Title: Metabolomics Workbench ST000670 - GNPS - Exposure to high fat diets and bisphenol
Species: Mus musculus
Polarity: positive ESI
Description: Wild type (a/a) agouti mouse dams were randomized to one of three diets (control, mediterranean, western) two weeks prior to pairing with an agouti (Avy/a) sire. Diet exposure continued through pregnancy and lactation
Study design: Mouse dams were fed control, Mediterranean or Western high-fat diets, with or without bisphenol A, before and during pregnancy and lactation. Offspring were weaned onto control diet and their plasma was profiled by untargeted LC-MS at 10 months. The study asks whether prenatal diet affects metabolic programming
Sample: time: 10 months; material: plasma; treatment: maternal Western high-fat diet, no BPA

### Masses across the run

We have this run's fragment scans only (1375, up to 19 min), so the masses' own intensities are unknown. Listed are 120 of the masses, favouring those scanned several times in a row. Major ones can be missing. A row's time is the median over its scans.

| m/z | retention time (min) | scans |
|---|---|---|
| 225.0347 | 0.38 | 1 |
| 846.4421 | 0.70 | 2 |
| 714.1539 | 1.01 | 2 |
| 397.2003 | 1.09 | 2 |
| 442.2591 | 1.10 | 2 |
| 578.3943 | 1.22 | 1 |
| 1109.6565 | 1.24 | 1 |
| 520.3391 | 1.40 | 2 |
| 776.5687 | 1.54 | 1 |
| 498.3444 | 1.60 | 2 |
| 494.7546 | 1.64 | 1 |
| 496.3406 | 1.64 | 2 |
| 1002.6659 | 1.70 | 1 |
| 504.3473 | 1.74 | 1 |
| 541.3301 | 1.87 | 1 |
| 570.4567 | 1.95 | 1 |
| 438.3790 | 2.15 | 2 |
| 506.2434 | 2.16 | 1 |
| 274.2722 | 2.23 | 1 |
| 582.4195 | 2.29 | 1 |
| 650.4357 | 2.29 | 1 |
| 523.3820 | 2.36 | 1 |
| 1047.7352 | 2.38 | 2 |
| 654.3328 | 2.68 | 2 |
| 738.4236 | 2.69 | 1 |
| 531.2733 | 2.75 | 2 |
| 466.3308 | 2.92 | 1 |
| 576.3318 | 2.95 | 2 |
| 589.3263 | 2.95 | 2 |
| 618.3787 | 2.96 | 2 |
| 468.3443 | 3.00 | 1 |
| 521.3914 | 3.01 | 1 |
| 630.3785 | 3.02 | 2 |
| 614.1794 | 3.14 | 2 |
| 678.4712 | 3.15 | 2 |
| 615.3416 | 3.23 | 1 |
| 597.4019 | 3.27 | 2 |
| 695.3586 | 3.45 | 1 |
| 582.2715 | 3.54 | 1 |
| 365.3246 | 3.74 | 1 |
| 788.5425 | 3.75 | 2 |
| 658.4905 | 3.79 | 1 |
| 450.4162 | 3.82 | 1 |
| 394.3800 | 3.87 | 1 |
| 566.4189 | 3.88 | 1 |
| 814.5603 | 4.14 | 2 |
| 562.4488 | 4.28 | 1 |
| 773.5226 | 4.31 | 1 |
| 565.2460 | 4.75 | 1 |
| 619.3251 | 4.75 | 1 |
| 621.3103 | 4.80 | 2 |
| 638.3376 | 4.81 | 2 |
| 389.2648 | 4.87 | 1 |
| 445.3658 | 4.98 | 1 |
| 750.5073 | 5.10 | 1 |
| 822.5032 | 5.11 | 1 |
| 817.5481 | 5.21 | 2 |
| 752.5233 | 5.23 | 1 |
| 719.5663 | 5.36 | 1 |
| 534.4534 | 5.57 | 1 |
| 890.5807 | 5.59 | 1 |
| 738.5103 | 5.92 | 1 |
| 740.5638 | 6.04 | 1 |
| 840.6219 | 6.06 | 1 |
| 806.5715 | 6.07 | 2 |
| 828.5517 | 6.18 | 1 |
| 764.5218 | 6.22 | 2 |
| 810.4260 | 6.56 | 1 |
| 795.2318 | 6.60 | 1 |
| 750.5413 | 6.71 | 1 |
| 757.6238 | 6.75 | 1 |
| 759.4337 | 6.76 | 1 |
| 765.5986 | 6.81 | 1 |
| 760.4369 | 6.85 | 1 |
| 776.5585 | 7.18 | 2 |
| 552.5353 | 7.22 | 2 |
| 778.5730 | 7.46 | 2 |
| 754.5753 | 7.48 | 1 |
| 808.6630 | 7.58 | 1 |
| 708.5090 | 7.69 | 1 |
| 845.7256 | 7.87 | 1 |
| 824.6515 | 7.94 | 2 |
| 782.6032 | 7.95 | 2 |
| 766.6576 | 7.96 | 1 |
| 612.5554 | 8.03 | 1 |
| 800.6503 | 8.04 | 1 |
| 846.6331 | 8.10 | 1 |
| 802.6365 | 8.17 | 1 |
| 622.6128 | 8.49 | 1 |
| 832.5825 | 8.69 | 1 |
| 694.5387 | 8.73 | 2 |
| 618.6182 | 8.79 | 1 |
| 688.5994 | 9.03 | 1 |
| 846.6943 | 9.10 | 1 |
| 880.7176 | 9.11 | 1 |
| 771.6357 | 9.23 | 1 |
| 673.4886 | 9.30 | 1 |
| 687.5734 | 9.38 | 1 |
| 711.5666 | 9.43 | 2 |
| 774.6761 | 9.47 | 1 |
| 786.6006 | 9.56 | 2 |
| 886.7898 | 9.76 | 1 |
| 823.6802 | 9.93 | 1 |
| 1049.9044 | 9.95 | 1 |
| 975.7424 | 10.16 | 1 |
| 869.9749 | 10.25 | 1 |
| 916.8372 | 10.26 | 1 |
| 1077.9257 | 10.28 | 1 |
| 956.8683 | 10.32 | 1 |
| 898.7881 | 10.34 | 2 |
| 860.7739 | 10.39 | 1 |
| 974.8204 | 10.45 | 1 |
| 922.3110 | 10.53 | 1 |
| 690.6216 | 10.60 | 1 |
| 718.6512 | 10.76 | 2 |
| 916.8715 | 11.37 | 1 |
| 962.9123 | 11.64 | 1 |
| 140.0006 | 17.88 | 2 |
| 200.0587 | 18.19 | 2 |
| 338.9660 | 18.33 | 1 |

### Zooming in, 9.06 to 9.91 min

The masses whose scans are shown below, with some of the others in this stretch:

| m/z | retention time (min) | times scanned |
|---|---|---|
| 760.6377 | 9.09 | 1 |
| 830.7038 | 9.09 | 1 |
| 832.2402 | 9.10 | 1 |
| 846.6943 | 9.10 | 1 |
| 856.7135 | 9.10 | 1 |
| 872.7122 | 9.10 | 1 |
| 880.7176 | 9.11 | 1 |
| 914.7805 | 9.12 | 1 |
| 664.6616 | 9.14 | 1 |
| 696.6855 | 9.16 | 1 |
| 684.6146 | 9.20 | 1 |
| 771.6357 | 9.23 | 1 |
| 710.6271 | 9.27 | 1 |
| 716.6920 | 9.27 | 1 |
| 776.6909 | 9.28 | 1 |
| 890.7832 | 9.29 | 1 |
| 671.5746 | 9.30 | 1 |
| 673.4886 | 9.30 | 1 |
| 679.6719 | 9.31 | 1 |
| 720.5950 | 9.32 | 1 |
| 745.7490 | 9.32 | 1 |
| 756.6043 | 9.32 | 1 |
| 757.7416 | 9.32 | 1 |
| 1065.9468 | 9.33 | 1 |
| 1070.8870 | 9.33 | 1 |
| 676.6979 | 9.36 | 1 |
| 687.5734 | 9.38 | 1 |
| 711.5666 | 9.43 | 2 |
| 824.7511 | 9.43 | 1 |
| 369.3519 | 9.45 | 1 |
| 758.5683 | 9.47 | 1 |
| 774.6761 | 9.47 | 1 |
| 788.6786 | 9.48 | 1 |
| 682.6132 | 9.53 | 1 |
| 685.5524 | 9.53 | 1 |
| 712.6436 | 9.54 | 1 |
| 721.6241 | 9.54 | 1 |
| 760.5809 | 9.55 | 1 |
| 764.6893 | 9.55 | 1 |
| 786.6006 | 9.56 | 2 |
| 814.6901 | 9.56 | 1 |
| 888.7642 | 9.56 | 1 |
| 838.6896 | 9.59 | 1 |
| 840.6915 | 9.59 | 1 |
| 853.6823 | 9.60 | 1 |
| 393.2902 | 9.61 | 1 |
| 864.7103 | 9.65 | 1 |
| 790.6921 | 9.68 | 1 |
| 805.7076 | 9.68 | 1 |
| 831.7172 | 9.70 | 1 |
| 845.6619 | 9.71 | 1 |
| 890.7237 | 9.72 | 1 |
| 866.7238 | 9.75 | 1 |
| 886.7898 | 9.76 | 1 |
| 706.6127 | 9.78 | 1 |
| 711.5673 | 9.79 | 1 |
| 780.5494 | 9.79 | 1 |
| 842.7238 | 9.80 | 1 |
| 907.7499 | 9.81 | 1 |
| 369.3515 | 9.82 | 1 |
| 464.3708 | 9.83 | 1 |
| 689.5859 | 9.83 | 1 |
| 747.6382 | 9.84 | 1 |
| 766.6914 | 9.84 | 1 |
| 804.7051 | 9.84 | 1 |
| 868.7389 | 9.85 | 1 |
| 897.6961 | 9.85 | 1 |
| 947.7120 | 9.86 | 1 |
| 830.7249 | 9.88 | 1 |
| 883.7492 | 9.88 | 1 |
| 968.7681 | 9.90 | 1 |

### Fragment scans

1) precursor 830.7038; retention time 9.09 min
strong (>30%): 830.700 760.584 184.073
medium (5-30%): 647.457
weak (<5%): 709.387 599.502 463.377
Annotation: Best ion formula, uncertain: C48H97NO7P+. This scan alone may not settle the call.

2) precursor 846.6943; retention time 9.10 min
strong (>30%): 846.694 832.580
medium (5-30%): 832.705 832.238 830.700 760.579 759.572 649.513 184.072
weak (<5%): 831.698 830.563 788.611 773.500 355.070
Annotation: phosphatidylcholine; PC 40:0; C48H96NO8P; [M+H]+.
Annotated peaks: 184.072 = C5H15NO4P+; 649.513 = C36H74O7P+; 760.579 = C42H83NO8P+ (loss of C6H14); 788.611 = C44H87NO8P+ (loss of C4H10); 846.694 = C48H97NO8P+ precursor

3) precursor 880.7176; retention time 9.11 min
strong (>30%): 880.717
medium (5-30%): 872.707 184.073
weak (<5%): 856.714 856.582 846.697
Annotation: [M+H]+ of PC O-44:4, C52H98NO7P (rule-based lipid annotation).
Annotated peaks: 184.073 = C5H15NO4P+; 880.717 = C52H99NO7P+ precursor

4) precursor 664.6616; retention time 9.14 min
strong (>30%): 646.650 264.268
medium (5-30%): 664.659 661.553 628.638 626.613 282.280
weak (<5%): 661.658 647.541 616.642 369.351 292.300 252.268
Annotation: The fragments point to ceramide: Cer 18:1;O2/25:0, C43H85NO3, [M+H]+.
Annotated peaks: 264.268 = C18H34N+; 282.280 = C18H36NO+; 628.638 = C43H82NO+ (loss of 2 H2O); 646.650 = C43H84NO2+ (loss of H2O); 664.659 = C43H86NO3+ precursor

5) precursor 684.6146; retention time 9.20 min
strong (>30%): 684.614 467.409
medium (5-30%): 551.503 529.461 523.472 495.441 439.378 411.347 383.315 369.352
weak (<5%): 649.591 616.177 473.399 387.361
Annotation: [M+NH4]+ of TG 38:0, C41H78O6 (rule-based lipid annotation).
Annotated peaks: 369.352 = C27H45+; 383.315 = C23H43O4+; 411.347 = C25H47O4+; 439.378 = C27H51O4+; 467.409 = C29H55O4+; 495.441 = C31H59O4+; 523.472 = C33H63O4+; 551.503 = C35H67O4+; 684.614 = C41H82NO6+ precursor

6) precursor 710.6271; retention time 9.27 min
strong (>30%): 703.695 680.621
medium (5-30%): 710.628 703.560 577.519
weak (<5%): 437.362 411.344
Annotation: Best ion formula, uncertain: C43H84NO6+. This scan alone may not settle the call. Some main peaks are unassigned, so the spectrum may be mixed.

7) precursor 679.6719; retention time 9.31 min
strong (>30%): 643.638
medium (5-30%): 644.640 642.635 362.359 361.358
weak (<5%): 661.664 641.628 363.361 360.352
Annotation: Reads as inorganic or metal-containing ion.

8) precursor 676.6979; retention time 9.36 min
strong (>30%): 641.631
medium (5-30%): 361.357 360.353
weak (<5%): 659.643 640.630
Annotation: Reads as inorganic or metal-containing ion.

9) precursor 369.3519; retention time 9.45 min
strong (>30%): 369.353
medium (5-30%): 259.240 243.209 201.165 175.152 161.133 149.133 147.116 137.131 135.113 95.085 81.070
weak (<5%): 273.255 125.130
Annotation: The ion is C27H45+. Class: Steroids and steroid derivatives.
Annotated peaks: 81.070 = C6H9+; 95.085 = C7H11+; 137.131 = C10H17+; 147.116 = C11H15+; 149.133 = C11H17+; 161.133 = C12H17+; 201.165 = C15H21+; 243.209 = C18H27+; 259.240 = C19H31+; 369.353 = C27H45+ precursor

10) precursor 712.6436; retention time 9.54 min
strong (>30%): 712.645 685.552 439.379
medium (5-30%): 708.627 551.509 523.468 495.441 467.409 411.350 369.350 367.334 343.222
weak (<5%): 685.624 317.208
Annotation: Level 3: TG 40:0 | C43H82O6 | [M+NH4]+.
Annotated peaks: 317.208 = C20H29O3+; 367.334 = C27H43+; 369.350 = C27H45+; 439.379 = C27H51O4+; 467.409 = C29H55O4+; 495.441 = C31H59O4+; 523.468 = C33H63O4+; 712.645 = C43H86NO6+ precursor

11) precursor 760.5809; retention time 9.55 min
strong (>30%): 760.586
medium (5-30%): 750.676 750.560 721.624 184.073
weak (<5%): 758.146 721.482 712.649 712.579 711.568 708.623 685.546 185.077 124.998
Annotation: [M+H]+ of PC 34:1, C42H82NO8P (rule-based lipid annotation).
Annotated peaks: 184.073 = C5H15NO4P+; 760.586 = C42H83NO8P+ precursor

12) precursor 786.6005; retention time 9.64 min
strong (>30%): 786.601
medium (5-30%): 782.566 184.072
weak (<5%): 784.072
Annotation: The ion is C44H85NO8P+. Class: Glycerophospholipids.
Annotated peaks: 184.072 = C5H15NO4P+; 786.601 = C44H85NO8P+ precursor

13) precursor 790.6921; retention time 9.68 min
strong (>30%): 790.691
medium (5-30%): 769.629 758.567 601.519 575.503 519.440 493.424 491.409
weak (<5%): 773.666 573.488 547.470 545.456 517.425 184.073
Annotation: Lipid: TG 46:3 (C49H88O6, [M+NH4]+).
Annotated peaks: 491.409 = C31H55O4+; 493.424 = C31H57O4+; 517.425 = C33H57O4+; 519.440 = C33H59O4+; 545.456 = C35H61O4+; 547.470 = C35H63O4+; 573.488 = C37H65O4+; 575.503 = C37H67O4+; 601.519 = C39H69O4+; 773.666 = C49H89O6+ (loss of NH3); 790.691 = C49H92NO6+ precursor

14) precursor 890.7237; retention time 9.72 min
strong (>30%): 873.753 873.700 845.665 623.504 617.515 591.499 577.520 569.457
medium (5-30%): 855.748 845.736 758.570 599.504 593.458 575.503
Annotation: Level 3: TG 54:9 | C57H92O6 | [M+NH4]+.
Annotated peaks: 569.457 = C37H61O4+; 575.503 = C37H67O4+; 577.520 = C37H69O4+; 591.499 = C37H67O5+; 593.458 = C39H61O4+; 599.504 = C39H67O4+; 617.515 = C39H69O5+; 623.504 = C41H67O4+; 845.665 = C55H89O6+ (loss of C2H7N); 873.700 = C57H93O6+ (loss of NH3)

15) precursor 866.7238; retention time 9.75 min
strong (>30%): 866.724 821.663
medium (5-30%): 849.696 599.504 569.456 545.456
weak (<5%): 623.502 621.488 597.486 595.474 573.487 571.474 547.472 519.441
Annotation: triacylglycerol; TG 52:7; C55H92O6; [M+NH4]+.
Annotated peaks: 519.441 = C33H59O4+; 545.456 = C35H61O4+; 547.472 = C35H63O4+; 569.456 = C37H61O4+; 571.474 = C37H63O4+; 573.487 = C37H65O4+; 595.474 = C39H63O4+; 599.504 = C39H67O4+; 623.502 = C41H67O4+; 821.663 = C53H89O6+ (loss of C2H7N); 849.696 = C55H93O6+ (loss of NH3); 866.724 = C55H96NO6+ precursor

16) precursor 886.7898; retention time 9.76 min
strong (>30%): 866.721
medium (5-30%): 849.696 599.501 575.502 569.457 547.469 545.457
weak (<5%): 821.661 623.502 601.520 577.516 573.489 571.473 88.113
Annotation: The ion is C56H104NO6+. This scan alone may not settle the call. Some main peaks are unassigned, so the spectrum may be mixed.

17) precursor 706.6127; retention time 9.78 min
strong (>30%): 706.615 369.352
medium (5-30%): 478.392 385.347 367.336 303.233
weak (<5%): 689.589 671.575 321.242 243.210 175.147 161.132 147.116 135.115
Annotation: Lipid CE 20:4;O (C47H76O3, [M+NH4]+); chains and positions are not fixed.
Annotated peaks: 303.233 = C20H31O2+; 367.336 = C27H43+; 369.352 = C27H45+; 385.347 = C27H45O+; 671.575 = C47H75O2+ (loss of H2O + NH3); 706.615 = C47H80NO3+ precursor

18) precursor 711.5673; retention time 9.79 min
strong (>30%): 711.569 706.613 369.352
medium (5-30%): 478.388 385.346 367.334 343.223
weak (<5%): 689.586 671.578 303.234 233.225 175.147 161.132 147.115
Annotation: Comes out with scan 17, and the two masses fit one molecule, C47H76O3, as [M+NH4]+ there and [M+Na]+ here. Probably CE 20:4;O, C47H76O3, as [M+Na]+.
Annotated peaks: 303.234 = C20H31O2+; 343.223 = C20H32NaO3+; 369.352 = C27H45+; 711.569 = C47H76NaO3+ precursor

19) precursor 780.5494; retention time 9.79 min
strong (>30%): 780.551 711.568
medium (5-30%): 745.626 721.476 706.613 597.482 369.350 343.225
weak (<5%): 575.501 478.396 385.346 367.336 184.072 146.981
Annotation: Best ion formula, uncertain: C42H80NNaO8P+.
Annotated peaks: 367.336 = C27H43+; 721.476 = C39H71NaO8P+ (loss of C3H9N); 780.551 = C42H80NNaO8P+ precursor

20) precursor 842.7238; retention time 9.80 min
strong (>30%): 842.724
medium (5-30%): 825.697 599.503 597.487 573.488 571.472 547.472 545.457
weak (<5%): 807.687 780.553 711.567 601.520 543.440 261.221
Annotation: [M+NH4]+ of TG 50:5, C53H92O6 (rule-based lipid annotation). Only the total of carbons and double bonds is known.
Annotated peaks: 261.221 = C18H29O+; 543.440 = C35H59O4+; 545.457 = C35H61O4+; 547.472 = C35H63O4+; 571.472 = C37H63O4+; 573.488 = C37H65O4+; 597.487 = C39H65O4+; 599.503 = C39H67O4+; 601.520 = C39H69O4+; 807.687 = C53H91O5+ (loss of H2O + NH3); 825.697 = C53H93O6+ (loss of NH3); 842.724 = C53H96NO6+ precursor

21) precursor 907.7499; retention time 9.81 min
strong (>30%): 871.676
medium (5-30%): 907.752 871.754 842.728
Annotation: Best ion formula, uncertain: C57H99N2O6+. Another ion of the same compound would help confirm this. Some main peaks are unassigned, so the spectrum may be mixed.

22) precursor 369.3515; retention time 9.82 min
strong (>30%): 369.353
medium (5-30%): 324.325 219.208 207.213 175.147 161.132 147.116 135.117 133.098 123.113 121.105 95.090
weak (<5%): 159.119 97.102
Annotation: The ion is C27H45+. This scan alone may not settle the call.
Annotated peaks: 97.102 = C7H13+; 135.117 = C10H15+; 147.116 = C11H15+; 161.132 = C12H17+; 175.147 = C13H19+; 369.353 = C27H45+ precursor

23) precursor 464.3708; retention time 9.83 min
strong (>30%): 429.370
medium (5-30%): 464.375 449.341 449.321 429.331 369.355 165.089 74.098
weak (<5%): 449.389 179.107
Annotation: Best ion formula, uncertain: C28H50NO4+. This scan alone may not settle the call. Some main peaks are unassigned, so the spectrum may be mixed.

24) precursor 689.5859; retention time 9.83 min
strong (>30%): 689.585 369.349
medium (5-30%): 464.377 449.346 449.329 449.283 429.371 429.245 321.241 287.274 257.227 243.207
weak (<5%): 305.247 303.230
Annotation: Comes out with scan 17, and together they fit one molecule, C47H76O3, as [M+NH4]+ there and [M+H]+ here. Tentatively the lipid CE 20:4;O (C47H76O3, [M+H]+).
Annotated peaks: 257.227 = C19H29+; 287.274 = C21H35+; 303.230 = C20H31O2+; 305.247 = C20H33O2+; 321.241 = C20H33O3+; 369.349 = C27H45+; 429.371 = C29H49O2+; 689.585 = C47H77O3+ precursor

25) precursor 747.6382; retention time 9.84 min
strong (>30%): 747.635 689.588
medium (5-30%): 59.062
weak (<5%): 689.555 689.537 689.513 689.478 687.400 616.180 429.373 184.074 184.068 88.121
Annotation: Tentatively the lipid SM 37:0;O2 (C42H87N2O6P, [M+H]+).
Annotated peaks: 689.588 = C40H82O6P+ (loss of C2H6N2); 747.635 = C42H88N2O6P+ precursor

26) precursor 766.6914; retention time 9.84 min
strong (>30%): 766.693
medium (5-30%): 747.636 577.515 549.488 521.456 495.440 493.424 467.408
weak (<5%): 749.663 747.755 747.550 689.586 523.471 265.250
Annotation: triacylglycerol; TG 44:1; C47H88O6; [M+NH4]+.
Annotated peaks: 467.408 = C29H55O4+; 493.424 = C31H57O4+; 495.440 = C31H59O4+; 521.456 = C33H61O4+; 523.471 = C33H63O4+; 549.488 = C35H65O4+; 577.515 = C37H69O4+; 749.663 = C47H89O6+ (loss of NH3); 766.693 = C47H92NO6+ precursor

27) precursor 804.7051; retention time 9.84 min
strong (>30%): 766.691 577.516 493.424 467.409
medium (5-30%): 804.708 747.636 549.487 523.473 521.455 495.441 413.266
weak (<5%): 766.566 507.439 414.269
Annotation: Best ion formula, uncertain: C50H94NO6+. Class: Glycerolipids.
Annotated peaks: 413.266 = C26H37O4+; 467.409 = C29H55O4+; 493.424 = C31H57O4+; 495.441 = C31H59O4+; 521.455 = C33H61O4+; 523.473 = C33H63O4+; 549.487 = C35H65O4+; 577.516 = C37H69O4+; 766.691 = C47H92NO6+ (loss of C3H2); 804.708 = C50H94NO6+ precursor

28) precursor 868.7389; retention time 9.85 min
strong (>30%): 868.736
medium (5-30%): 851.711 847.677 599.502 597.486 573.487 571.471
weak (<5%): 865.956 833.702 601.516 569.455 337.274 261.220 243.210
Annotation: triacylglycerol; TG 52:6; C55H94O6; [M+NH4]+. Only the total of carbons and double bonds is known.
Annotated peaks: 261.220 = C18H29O+; 337.274 = C21H37O3+; 569.455 = C37H61O4+; 571.471 = C37H63O4+; 573.487 = C37H65O4+; 597.486 = C39H65O4+; 599.502 = C39H67O4+; 833.702 = C55H93O5+ (loss of H2O + NH3); 851.711 = C55H95O6+ (loss of NH3); 868.736 = C55H98NO6+ precursor

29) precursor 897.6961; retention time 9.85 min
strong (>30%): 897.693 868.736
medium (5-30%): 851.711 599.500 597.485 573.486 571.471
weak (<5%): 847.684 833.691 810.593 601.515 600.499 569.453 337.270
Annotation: Best ion formula, uncertain: C57H94NaO6+. Class: Glycerolipids. This scan alone may not settle the call.

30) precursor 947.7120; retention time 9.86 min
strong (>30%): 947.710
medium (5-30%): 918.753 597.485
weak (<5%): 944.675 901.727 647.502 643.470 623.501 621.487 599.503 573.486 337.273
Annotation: The ion is C61H96NaO6+. Another ion of the same compound would help confirm this.

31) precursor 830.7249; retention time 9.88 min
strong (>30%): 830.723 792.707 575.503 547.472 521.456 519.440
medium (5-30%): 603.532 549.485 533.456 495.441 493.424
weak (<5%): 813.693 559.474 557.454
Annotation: The ion is C52H96NO6+. Class: Glycerolipids.
Annotated peaks: 493.424 = C31H57O4+; 495.441 = C31H59O4+; 519.440 = C33H59O4+; 521.456 = C33H61O4+; 533.456 = C34H61O4+; 547.472 = C35H63O4+; 549.485 = C35H65O4+; 557.454 = C36H61O4+; 559.474 = C36H63O4+; 575.503 = C37H67O4+; 603.532 = C39H71O4+; 792.707 = C49H94NO6+ (loss of C3H2); 813.693 = C52H93O6+ (loss of NH3); 830.723 = C52H96NO6+ precursor

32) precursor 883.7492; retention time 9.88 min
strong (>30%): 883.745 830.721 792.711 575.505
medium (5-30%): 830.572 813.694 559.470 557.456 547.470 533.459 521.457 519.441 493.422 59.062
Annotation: The ion is C55H99N2O6+. Another ion of the same compound would help confirm this.
Annotated peaks: 519.441 = C33H59O4+; 521.457 = C33H61O4+; 575.505 = C37H67O4+; 792.711 = C49H94NO6+ (loss of C6H5N); 813.694 = C52H93O6+ (loss of C3H6N2); 830.721 = C52H96NO6+ (loss of C3H3N); 883.745 = C55H99N2O6+ precursor

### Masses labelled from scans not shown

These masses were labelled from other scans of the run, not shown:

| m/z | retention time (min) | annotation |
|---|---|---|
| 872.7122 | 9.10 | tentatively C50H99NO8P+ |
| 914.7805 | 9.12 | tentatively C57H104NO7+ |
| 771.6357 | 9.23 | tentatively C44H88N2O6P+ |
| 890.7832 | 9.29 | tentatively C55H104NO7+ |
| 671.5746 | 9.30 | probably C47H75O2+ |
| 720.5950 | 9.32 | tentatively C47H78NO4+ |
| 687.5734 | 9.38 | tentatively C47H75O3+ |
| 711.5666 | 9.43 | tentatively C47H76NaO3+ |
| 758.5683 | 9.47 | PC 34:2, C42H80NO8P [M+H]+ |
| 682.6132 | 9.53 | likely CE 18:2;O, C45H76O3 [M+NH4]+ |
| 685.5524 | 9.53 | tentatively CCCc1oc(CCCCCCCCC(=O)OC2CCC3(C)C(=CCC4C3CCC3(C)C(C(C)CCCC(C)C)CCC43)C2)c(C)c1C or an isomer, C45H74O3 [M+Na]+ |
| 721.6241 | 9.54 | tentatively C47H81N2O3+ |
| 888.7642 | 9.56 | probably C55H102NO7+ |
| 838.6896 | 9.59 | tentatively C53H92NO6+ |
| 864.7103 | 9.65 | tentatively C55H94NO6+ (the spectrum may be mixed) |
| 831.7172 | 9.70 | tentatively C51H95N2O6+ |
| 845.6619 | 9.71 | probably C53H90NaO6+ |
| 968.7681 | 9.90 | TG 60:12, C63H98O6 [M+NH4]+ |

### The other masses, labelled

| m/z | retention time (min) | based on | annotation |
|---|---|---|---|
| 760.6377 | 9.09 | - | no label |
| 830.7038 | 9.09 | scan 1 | tentatively C48H97NO7P+ |
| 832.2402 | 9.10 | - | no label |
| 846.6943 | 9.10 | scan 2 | PC 40:0, C48H96NO8P [M+H]+ |
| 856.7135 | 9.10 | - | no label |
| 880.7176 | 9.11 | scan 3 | PC O-44:4, C52H98NO7P [M+H]+ |
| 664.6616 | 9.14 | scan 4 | Cer 18:1;O2/25:0, C43H85NO3 [M+H]+ |
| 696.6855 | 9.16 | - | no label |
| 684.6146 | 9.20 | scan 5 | TG 38:0, C41H78O6 [M+NH4]+ |
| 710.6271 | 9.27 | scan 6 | tentatively C43H84NO6+ (the spectrum may be mixed) |
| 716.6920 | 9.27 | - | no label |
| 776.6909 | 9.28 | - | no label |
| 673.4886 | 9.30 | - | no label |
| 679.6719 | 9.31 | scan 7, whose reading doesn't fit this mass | no label |
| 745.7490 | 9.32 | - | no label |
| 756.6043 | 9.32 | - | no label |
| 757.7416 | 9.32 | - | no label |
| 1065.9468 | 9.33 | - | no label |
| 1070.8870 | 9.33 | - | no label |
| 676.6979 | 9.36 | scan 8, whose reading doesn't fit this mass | no label |
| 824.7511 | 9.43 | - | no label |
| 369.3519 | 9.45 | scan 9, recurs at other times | C27H45+ (perhaps background, or a peak's tail) |
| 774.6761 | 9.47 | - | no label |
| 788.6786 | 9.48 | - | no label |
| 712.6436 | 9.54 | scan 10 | TG 40:0, C43H82O6 [M+NH4]+ |
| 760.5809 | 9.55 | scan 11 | PC 34:1, C42H82NO8P [M+H]+ |
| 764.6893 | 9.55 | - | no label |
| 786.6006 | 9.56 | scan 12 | C44H85NO8P+ |
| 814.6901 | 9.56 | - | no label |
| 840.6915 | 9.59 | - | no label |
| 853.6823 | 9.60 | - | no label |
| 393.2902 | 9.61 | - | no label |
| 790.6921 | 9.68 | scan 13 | TG 46:3, C49H88O6 [M+NH4]+ |
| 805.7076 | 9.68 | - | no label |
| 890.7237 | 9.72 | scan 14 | TG 54:9, C57H92O6 [M+NH4]+ |
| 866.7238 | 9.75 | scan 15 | TG 52:7, C55H92O6 [M+NH4]+ |
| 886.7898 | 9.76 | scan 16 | probably C56H104NO6+ (the spectrum may be mixed) |
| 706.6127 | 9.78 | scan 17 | CE 20:4;O, C47H76O3 [M+NH4]+ |
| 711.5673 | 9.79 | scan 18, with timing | probably [M+Na]+ of the molecule that gives 706.6127 (CE 20:4;O) |
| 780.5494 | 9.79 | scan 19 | tentatively C42H80NNaO8P+ |
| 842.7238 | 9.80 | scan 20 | TG 50:5, C53H92O6 [M+NH4]+ |
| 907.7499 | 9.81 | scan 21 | tentatively C57H99N2O6+ (the spectrum may be mixed) |
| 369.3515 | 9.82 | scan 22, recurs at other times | probably C27H45+ (perhaps background, or a peak's tail) |
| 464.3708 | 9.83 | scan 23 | tentatively C28H50NO4+ (the spectrum may be mixed) |
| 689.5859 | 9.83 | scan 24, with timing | probably [M+H]+ of the molecule that gives 706.6127 (CE 20:4;O) |
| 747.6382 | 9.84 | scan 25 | tentatively SM 37:0;O2, C42H87N2O6P [M+H]+ |
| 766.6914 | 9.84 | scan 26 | TG 44:1, C47H88O6 [M+NH4]+ |
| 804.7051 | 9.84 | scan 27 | tentatively C50H94NO6+ |
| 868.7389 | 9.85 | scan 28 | TG 52:6, C55H94O6 [M+NH4]+ |
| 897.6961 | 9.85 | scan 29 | tentatively C57H94NaO6+ |
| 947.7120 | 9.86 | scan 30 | probably C61H96NaO6+ |
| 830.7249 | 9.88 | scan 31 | C52H96NO6+ |
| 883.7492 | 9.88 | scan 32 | probably C55H99N2O6+ |

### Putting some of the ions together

- At 9.78 min, 3 masses probably come from one molecule, CE 20:4;O (C47H76O3): 706.6127 [M+NH4]+, 689.5859 [M+H]+ and 711.5673 [M+Na]+.